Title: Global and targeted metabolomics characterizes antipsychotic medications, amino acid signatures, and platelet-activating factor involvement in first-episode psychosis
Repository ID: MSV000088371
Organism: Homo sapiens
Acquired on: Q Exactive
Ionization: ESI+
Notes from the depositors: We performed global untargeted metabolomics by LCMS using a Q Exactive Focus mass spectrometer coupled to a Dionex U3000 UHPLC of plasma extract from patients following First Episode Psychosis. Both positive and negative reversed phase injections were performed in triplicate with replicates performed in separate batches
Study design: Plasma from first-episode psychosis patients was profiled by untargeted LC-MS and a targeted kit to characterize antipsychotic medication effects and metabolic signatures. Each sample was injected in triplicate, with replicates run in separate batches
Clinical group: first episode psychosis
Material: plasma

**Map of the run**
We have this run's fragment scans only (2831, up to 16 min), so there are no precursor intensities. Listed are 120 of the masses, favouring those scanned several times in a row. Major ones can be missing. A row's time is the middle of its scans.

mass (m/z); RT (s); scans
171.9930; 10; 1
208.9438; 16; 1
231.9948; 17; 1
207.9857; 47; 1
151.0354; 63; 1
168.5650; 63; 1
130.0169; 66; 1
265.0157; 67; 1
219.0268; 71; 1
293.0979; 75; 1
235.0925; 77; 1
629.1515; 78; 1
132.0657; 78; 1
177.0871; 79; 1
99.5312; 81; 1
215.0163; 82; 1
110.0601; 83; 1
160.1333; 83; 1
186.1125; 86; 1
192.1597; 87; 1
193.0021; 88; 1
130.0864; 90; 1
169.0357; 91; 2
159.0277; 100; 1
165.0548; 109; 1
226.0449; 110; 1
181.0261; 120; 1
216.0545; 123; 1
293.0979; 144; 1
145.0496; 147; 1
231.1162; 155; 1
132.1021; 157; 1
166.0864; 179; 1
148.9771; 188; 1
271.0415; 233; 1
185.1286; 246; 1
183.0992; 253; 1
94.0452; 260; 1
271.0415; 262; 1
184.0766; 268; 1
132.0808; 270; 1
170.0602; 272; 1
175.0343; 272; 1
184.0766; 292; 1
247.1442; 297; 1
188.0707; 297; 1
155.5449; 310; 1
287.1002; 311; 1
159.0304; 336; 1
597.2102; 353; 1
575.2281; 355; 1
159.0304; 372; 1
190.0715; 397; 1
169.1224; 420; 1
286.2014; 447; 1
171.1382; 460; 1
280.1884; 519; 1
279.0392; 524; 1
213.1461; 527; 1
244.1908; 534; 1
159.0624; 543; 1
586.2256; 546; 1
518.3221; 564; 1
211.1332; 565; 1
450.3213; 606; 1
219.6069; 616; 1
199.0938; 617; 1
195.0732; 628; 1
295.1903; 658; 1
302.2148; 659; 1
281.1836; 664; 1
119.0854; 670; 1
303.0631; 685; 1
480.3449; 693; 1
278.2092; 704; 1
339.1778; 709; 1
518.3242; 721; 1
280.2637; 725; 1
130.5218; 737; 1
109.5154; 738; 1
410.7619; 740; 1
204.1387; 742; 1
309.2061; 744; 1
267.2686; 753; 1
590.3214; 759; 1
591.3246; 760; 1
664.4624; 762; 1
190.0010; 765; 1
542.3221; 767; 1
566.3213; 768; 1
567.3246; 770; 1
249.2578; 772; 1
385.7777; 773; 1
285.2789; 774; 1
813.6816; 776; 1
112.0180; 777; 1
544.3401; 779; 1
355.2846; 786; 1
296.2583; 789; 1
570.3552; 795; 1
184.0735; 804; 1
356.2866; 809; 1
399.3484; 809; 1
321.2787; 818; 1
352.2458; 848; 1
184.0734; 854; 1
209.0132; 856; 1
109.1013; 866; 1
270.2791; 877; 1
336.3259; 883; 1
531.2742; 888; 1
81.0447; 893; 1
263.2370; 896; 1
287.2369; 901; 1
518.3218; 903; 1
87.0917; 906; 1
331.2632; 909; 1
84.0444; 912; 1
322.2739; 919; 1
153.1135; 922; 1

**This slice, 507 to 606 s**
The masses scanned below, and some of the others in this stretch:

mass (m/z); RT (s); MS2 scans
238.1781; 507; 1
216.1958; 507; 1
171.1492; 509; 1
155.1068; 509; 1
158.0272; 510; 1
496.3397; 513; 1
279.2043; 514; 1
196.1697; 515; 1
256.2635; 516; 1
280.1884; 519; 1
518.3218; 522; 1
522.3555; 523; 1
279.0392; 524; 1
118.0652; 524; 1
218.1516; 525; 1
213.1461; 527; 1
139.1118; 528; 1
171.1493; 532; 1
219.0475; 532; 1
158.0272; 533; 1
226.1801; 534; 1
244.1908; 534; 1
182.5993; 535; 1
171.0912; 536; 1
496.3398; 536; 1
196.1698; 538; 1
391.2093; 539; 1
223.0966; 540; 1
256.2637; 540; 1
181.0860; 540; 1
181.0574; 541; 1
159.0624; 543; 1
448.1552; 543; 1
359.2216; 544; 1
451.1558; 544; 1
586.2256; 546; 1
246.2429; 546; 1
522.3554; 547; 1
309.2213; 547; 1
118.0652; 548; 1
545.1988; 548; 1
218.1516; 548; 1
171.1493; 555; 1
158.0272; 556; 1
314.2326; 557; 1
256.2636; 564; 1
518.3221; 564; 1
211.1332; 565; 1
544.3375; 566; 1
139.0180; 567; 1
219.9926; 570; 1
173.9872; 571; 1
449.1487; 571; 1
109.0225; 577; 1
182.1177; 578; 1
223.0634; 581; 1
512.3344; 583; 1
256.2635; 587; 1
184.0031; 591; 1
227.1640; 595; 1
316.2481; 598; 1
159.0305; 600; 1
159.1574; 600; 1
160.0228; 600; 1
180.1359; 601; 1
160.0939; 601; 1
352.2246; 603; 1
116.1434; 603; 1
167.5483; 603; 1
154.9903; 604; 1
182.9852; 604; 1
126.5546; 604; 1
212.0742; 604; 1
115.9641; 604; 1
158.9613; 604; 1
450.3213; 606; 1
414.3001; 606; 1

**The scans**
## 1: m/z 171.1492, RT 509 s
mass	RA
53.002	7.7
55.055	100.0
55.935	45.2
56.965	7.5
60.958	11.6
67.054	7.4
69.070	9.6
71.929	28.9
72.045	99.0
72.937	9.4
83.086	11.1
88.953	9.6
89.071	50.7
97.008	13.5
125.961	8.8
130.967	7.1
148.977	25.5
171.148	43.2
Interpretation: Likely formula C9H18N2O ([M+H]+, ion C9H19N2O+).
Annotated peaks: 53.002 = C3HO+; 55.055 = C4H7+; 67.054 = C5H7+; 69.070 = C5H9+; 72.045 = C3H6NO+ (loss of C6H13N); 83.086 = C6H11+ (loss of C3H8N2O); 89.071 = C3H9N2O+ (loss of C6H10); 171.148 = precursor
Possible structures for C9H18N2O [M+H]+ (probability): 3-Cyclohexyl-1,1-dimethylurea, CN(C)C(=O)NC1CCCCC1 (0.31); N,N,4,4,6-pentamethyl-5,6-dihydro-1,3-oxazin-2-amine, CC1CC(C)(C)N=C(N(C)C)O1 (0.03); none of these (0.66)

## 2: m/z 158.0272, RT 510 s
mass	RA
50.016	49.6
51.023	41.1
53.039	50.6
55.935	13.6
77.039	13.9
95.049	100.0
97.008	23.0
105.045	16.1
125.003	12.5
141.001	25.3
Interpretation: C6H7NO2S, [M+H]+: Benzenesulfonamide or an isomer (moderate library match). NS(=O)(=O)c1ccccc1.
Annotated peaks: 50.016 = C4H2+•; 51.023 = C4H3+; 53.039 = C4H5+; 77.039 = C6H5+ (loss of H3NO2S); 95.049 = C6H7O+ (loss of HNOS)

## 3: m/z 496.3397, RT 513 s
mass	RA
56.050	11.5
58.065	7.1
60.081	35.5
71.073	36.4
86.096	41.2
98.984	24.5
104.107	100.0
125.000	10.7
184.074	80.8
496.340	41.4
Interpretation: Fragments are those of a lysophosphatidylcholine. Mass fits LPC 16:0, C24H50NO7P, as [M+H]+. The spectrum gives chain length, not branching or attachment site.
Annotated peaks: 56.050 = C3H6N+; 58.065 = C3H8N+; 60.081 = C3H10N+; 86.096 = C5H12N+; 98.984 = H4O4P+; 104.107 = C5H14NO+; 125.000 = C2H6O4P+; 184.074 = C5H15NO4P+; 496.340 = precursor

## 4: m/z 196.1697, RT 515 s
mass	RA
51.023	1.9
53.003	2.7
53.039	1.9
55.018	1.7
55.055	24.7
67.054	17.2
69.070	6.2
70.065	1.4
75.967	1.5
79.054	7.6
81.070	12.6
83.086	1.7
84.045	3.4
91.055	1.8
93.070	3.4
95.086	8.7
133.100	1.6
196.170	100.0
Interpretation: Likely formula C12H21NO ([M+H]+, ion C12H22NO+).
Annotated peaks: 51.023 = C4H3+; 53.003 = C3HO+; 53.039 = C4H5+; 55.018 = C3H3O+; 55.055 = C4H7+; 67.054 = C5H7+; 69.070 = C5H9+; 70.065 = C4H8N+; 79.054 = C6H7+; 81.070 = C6H9+; 83.086 = C6H11+; 84.045 = C4H6NO+; 91.055 = C7H7+; 93.070 = C7H9+; 95.086 = C7H11+; 133.100 = C10H13+; 196.170 = precursor
Possible structures for C12H21NO [M+H]+ (probability): 5-[(E)-oct-1-enyl]pyrrolidin-2-one, CCCCCCC=CC1CCC(=O)N1 (0.16); none of these (0.84)

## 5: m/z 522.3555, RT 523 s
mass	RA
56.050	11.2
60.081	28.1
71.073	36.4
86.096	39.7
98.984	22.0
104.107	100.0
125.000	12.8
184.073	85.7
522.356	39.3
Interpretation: Level 3: LPC 18:1 | C26H52NO7P | [M+H]+.
Annotated peaks: 56.050 = C3H6N+; 60.081 = C3H10N+; 86.096 = C5H12N+; 98.984 = H4O4P+; 104.107 = C5H14NO+; 125.000 = C2H6O4P+; 184.073 = C5H15NO4P+; 522.356 = precursor

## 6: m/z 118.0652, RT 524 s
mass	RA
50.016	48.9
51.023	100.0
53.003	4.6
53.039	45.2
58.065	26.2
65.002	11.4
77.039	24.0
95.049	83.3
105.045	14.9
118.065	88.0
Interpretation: Composition C8H8N+; not identified further.
Annotated peaks: 50.016 = C4H2+•; 51.023 = C4H3+ (loss of C4H5N); 53.039 = C4H5+ (loss of C4H3N); 77.039 = C6H5+ (loss of C2H3N); 118.065 = precursor

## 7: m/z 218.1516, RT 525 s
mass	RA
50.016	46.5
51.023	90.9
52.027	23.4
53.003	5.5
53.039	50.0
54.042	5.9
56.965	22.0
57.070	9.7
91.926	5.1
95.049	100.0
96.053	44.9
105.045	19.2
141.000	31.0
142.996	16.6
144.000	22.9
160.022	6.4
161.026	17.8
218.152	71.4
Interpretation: Composition C12H21NNaO+; not identified further. Another ion of the same compound would help confirm this.
Annotated peaks: 50.016 = C4H2+•; 51.023 = C4H3+; 53.003 = C3HO+; 53.039 = C4H5+; 57.070 = C4H9+; 95.049 = C6H7O+; 218.152 = precursor

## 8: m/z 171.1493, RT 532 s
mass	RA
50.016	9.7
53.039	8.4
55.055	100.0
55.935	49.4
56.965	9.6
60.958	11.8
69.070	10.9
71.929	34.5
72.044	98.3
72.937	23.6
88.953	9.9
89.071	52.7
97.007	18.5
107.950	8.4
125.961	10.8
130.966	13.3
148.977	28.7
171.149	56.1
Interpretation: Likely formula C9H18N2O ([M+H]+, ion C9H19N2O+).
Annotated peaks: 53.039 = C4H5+; 55.055 = C4H7+; 69.070 = C5H9+; 72.044 = C3H6NO+ (loss of C6H13N); 89.071 = C3H9N2O+ (loss of C6H10); 171.149 = precursor
Possible structures for C9H18N2O [M+H]+ (probability): 3-Cyclohexyl-1,1-dimethylurea, CN(C)C(=O)NC1CCCCC1 (0.31); N,N,4,4,6-pentamethyl-5,6-dihydro-1,3-oxazin-2-amine, CC1CC(C)(C)N=C(N(C)C)O1 (0.03); none of these (0.66)

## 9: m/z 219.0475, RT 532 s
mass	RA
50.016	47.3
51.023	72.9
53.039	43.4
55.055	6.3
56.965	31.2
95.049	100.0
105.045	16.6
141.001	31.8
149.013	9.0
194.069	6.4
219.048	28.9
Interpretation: Diphenylsulfone, O=S(=O)(c1ccccc1)c1ccccc1; C12H10O2S, [M+H]+. No standard was run. Class: Benzene and substituted derivatives.
Annotated peaks: 50.016 = C4H2+•; 51.023 = C4H3+; 53.039 = C4H5+; 55.055 = C4H7+; 95.049 = C6H7O+; 141.001 = C6H5O2S+ (piece *S(=O)(=O)c1ccccc1); 219.048 = precursor
Possible structures for C12H10O2S [M+H]+ (probability): Diphenylsulfone, O=S(=O)(c1ccccc1)c1ccccc1 (0.92); none of these (0.08)

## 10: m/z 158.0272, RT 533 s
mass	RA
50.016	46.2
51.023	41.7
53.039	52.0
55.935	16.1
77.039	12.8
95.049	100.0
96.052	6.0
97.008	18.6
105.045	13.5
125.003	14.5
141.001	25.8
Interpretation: [M+H]+ of C6H7NO2S. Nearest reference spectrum Benzenesulfonamide, NS(=O)(=O)c1ccccc1; the fit is partial, so an isomer is as likely.
Annotated peaks: 50.016 = C4H2+•; 51.023 = C4H3+; 53.039 = C4H5+; 77.039 = C6H5+ (loss of H3NO2S); 95.049 = C6H7O+ (loss of HNOS)

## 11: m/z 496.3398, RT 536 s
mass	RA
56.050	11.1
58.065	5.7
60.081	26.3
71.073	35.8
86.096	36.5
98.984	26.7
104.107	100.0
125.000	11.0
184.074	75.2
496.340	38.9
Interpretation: Lipid: LPC 16:0 (C24H50NO7P, [M+H]+). The spectrum gives chain length, not branching or attachment site.
Annotated peaks: 56.050 = C3H6N+; 58.065 = C3H8N+; 60.081 = C3H10N+; 86.096 = C5H12N+; 98.984 = H4O4P+; 104.107 = C5H14NO+; 125.000 = C2H6O4P+; 184.074 = C5H15NO4P+; 496.340 = precursor

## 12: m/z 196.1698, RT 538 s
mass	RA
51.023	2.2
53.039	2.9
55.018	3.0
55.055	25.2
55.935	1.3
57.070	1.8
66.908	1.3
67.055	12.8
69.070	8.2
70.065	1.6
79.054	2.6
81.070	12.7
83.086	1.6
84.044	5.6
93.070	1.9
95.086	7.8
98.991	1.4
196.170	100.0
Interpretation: Likely formula C12H21NO ([M+H]+, ion C12H22NO+).
Annotated peaks: 51.023 = C4H3+; 53.039 = C4H5+; 55.018 = C3H3O+; 55.055 = C4H7+; 57.070 = C4H9+; 67.055 = C5H7+; 69.070 = C5H9+; 70.065 = C4H8N+; 79.054 = C6H7+; 81.070 = C6H9+; 83.086 = C6H11+; 84.044 = C4H6NO+; 93.070 = C7H9+; 95.086 = C7H11+; 196.170 = precursor
Possible structures for C12H21NO [M+H]+ (probability): 5-[(E)-oct-1-enyl]pyrrolidin-2-one, CCCCCCC=CC1CCC(=O)N1 (0.16); none of these (0.84)

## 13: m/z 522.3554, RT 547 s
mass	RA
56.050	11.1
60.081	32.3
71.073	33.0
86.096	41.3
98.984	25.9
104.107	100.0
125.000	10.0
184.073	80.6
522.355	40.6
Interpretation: Lipid: LPC 18:1 (C26H52NO7P, [M+H]+).
Annotated peaks: 56.050 = C3H6N+; 60.081 = C3H10N+; 86.096 = C5H12N+; 98.984 = H4O4P+; 104.107 = C5H14NO+; 125.000 = C2H6O4P+; 184.073 = C5H15NO4P+; 522.355 = precursor

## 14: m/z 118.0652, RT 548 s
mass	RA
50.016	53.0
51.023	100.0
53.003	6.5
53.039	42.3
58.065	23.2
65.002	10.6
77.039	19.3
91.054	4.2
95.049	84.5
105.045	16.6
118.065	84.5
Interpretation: Composition C8H8N+; not identified further.
Annotated peaks: 50.016 = C4H2+•; 51.023 = C4H3+ (loss of C4H5N); 53.039 = C4H5+ (loss of C4H3N); 77.039 = C6H5+ (loss of C2H3N); 91.054 = C7H7+ (loss of HCN); 118.065 = precursor

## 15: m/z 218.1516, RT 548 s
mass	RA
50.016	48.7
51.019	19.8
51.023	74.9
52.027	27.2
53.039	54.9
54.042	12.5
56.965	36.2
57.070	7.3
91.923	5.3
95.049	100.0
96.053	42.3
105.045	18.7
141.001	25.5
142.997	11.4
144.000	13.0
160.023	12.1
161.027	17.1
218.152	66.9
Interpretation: Composition C12H21NNaO+; not identified further. Another ion of the same compound would help confirm this.
Annotated peaks: 50.016 = C4H2+•; 51.023 = C4H3+; 53.039 = C4H5+; 57.070 = C4H9+; 95.049 = C6H7O+; 218.152 = precursor

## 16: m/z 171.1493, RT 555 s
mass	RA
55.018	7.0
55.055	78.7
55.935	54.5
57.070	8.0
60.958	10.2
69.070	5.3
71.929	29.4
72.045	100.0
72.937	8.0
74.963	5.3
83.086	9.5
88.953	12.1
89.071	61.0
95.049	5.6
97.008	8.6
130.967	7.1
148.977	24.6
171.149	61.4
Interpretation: Likely formula C9H18N2O ([M+H]+, ion C9H19N2O+).
Annotated peaks: 55.018 = C3H3O+; 55.055 = C4H7+; 57.070 = C4H9+; 69.070 = C5H9+; 72.045 = C3H6NO+ (loss of C6H13N); 83.086 = C6H11+ (loss of C3H8N2O); 89.071 = C3H9N2O+ (loss of C6H10); 171.149 = precursor
Possible structures for C9H18N2O [M+H]+ (probability): 3-Cyclohexyl-1,1-dimethylurea, CN(C)C(=O)NC1CCCCC1 (0.30); N,N,4,4,6-pentamethyl-5,6-dihydro-1,3-oxazin-2-amine, CC1CC(C)(C)N=C(N(C)C)O1 (0.03); none of these (0.67)

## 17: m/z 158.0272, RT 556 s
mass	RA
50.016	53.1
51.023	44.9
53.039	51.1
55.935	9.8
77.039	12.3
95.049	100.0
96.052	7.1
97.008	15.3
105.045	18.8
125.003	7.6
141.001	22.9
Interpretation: Level 3: C6H7NO2S | [M+H]+ | Benzenesulfonamide or isomer | NS(=O)(=O)c1ccccc1.
Annotated peaks: 50.016 = C4H2+•; 51.023 = C4H3+; 53.039 = C4H5+; 77.039 = C6H5+ (loss of H3NO2S); 95.049 = C6H7O+ (loss of HNOS)

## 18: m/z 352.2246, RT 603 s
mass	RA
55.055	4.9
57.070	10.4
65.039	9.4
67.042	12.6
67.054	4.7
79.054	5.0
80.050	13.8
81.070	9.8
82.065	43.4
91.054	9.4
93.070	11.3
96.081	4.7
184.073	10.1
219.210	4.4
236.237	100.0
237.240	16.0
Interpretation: Composition C16H35NO5P+; not identified further. Some main peaks are unassigned, so the spectrum may be mixed.

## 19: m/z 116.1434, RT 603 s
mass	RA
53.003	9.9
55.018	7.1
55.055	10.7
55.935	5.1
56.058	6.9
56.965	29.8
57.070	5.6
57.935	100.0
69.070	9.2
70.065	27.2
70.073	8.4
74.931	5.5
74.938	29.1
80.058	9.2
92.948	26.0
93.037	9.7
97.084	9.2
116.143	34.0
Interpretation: Fragments with one fitting formula: 57.070 C4H9+. No formula scored well. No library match.

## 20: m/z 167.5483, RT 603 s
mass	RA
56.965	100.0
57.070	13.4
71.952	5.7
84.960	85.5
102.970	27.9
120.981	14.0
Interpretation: Likely inorganic or metal-containing ion.

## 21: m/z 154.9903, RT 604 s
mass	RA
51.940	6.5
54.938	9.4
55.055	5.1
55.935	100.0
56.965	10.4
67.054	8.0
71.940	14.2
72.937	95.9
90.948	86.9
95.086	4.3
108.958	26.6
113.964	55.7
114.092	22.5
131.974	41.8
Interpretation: Likely inorganic or metal-containing ion.

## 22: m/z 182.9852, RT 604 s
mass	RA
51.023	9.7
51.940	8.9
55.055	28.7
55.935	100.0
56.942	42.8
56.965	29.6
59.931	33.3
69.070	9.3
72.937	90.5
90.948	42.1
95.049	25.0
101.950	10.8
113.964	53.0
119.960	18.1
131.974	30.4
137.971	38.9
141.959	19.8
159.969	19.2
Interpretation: Likely inorganic or metal-containing ion.

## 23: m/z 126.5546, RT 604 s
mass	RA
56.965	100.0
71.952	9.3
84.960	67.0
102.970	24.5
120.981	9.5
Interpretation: Likely inorganic or metal-containing ion.

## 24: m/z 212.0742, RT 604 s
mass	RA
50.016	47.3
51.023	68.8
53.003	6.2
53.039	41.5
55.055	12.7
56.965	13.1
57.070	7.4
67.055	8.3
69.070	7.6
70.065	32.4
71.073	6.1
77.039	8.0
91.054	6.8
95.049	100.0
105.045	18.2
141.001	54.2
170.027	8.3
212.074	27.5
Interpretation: Ion formula probably C10H14NO2S+.
Annotated peaks: 50.016 = C4H2+•; 51.023 = C4H3+; 53.003 = C3HO+; 53.039 = C4H5+; 55.055 = C4H7+; 57.070 = C4H9+; 67.055 = C5H7+; 69.070 = C5H9+; 70.065 = C4H8N+; 77.039 = C6H5+; 91.054 = C7H7+; 95.049 = C6H7O+; 141.001 = C6H5O2S+ (loss of C4H9N); 170.027 = C7H8NO2S+ (loss of C3H6); 212.074 = precursor
Possible structures for C10H13NO2S [M+H]+ (probability): 1-(benzenesulfonyl)pyrrolidine, O=S(=O)(c1ccccc1)N1CCCC1 (0.44); none of these (0.56)

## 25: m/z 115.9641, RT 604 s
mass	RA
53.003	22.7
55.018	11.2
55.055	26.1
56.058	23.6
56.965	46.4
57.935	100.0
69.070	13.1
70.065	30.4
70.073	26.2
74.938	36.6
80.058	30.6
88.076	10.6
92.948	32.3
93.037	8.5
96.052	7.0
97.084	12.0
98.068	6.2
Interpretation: Probably not a sample metabolite as such: nickel adduct ion, NiC2H4NO+.

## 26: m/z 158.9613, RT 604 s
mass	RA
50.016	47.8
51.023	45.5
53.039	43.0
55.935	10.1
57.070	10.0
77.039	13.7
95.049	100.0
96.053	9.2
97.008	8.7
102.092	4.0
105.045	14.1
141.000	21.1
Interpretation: No formula scored well. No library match.

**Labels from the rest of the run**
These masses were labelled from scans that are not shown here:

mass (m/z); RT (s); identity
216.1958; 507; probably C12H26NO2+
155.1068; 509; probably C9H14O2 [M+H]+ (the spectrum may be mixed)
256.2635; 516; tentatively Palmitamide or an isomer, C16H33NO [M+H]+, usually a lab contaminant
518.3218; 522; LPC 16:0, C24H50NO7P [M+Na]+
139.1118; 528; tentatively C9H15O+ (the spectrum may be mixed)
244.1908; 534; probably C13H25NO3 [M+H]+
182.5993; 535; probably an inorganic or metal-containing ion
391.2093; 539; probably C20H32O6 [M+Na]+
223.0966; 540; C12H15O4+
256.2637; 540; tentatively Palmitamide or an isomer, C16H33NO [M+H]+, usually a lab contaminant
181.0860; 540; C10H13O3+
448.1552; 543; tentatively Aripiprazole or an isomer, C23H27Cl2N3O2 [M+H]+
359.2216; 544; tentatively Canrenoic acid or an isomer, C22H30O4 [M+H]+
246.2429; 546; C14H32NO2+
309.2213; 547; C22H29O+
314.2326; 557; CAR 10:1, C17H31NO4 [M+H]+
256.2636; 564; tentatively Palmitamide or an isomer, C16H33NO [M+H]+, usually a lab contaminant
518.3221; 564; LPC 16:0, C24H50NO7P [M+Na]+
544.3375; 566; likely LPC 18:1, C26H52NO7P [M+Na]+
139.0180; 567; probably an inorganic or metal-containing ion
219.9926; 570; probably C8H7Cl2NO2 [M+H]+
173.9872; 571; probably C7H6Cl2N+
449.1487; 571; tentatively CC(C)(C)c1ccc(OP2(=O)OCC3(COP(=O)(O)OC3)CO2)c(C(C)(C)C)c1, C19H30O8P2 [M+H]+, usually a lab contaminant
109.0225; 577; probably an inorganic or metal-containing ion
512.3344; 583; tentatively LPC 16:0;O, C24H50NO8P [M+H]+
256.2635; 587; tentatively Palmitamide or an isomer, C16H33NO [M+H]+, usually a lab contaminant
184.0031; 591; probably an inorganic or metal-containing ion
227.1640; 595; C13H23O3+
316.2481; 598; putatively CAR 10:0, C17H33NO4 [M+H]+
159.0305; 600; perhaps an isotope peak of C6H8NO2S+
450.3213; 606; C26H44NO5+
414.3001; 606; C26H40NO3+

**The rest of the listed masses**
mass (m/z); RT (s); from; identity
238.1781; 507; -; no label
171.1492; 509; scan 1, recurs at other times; probably C9H18N2O [M+H]+ (perhaps background, or a peak's tail)
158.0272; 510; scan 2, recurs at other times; tentatively Benzenesulfonamide or an isomer, C6H7NO2S [M+H]+ (perhaps background, or a peak's tail)
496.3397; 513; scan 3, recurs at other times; LPC 16:0, C24H50NO7P [M+H]+ (perhaps background, or a peak's tail)
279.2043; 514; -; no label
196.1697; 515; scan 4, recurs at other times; probably C12H21NO [M+H]+ (perhaps background, or a peak's tail)
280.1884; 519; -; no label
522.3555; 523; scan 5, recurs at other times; LPC 18:1, C26H52NO7P [M+H]+ (perhaps background, or a peak's tail)
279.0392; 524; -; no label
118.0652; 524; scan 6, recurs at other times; C8H8N+ (perhaps background, or a peak's tail)
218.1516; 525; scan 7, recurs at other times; probably C12H21NNaO+ (perhaps background, or a peak's tail)
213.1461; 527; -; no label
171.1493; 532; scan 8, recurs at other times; probably C9H18N2O [M+H]+ (perhaps background, or a peak's tail)
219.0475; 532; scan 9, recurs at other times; Diphenylsulfone, C12H10O2S [M+H]+, usually a lab contaminant (perhaps background, or a peak's tail)
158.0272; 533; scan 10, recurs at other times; tentatively Benzenesulfonamide or an isomer, C6H7NO2S [M+H]+ (perhaps background, or a peak's tail)
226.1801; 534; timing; probably [M+H-H2O]+ of the molecule that gives 244.1908 (C13H25NO3)
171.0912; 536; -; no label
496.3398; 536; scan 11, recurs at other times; LPC 16:0, C24H50NO7P [M+H]+ (perhaps background, or a peak's tail)
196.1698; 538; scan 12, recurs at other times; probably C12H21NO [M+H]+ (perhaps background, or a peak's tail)
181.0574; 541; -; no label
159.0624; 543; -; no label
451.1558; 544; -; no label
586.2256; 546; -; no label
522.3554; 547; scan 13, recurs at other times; LPC 18:1, C26H52NO7P [M+H]+ (perhaps background, or a peak's tail)
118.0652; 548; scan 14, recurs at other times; C8H8N+ (perhaps background, or a peak's tail)
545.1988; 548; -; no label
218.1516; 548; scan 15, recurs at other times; probably C12H21NNaO+ (perhaps background, or a peak's tail)
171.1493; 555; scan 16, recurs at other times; probably C9H18N2O [M+H]+ (perhaps background, or a peak's tail)
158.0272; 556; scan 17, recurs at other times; tentatively Benzenesulfonamide or an isomer, C6H7NO2S [M+H]+ (perhaps background, or a peak's tail)
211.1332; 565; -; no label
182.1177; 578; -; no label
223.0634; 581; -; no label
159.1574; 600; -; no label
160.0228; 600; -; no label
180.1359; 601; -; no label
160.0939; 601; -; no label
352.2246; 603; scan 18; probably C16H35NO5P+ (the spectrum may be mixed)
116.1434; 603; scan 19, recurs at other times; no label (perhaps background, or a peak's tail)
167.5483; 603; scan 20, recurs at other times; probably an inorganic or metal-containing ion (perhaps background, or a peak's tail)
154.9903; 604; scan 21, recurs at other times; probably an inorganic or metal-containing ion (perhaps background, or a peak's tail)
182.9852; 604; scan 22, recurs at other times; probably an inorganic or metal-containing ion (perhaps background, or a peak's tail)
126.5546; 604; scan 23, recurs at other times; probably an inorganic or metal-containing ion (perhaps background, or a peak's tail)
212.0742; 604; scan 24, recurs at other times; tentatively C10H14NO2S+ (perhaps background, or a peak's tail)
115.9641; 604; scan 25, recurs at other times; probably a nickel adduct ion (perhaps background, or a peak's tail)
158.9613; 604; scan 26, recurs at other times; no label (perhaps background, or a peak's tail)

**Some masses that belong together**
- At 534 s, 2 masses probably come from one molecule, C13H25NO3: 244.1908 [M+H]+ and 226.1801 [M+H-H2O]+.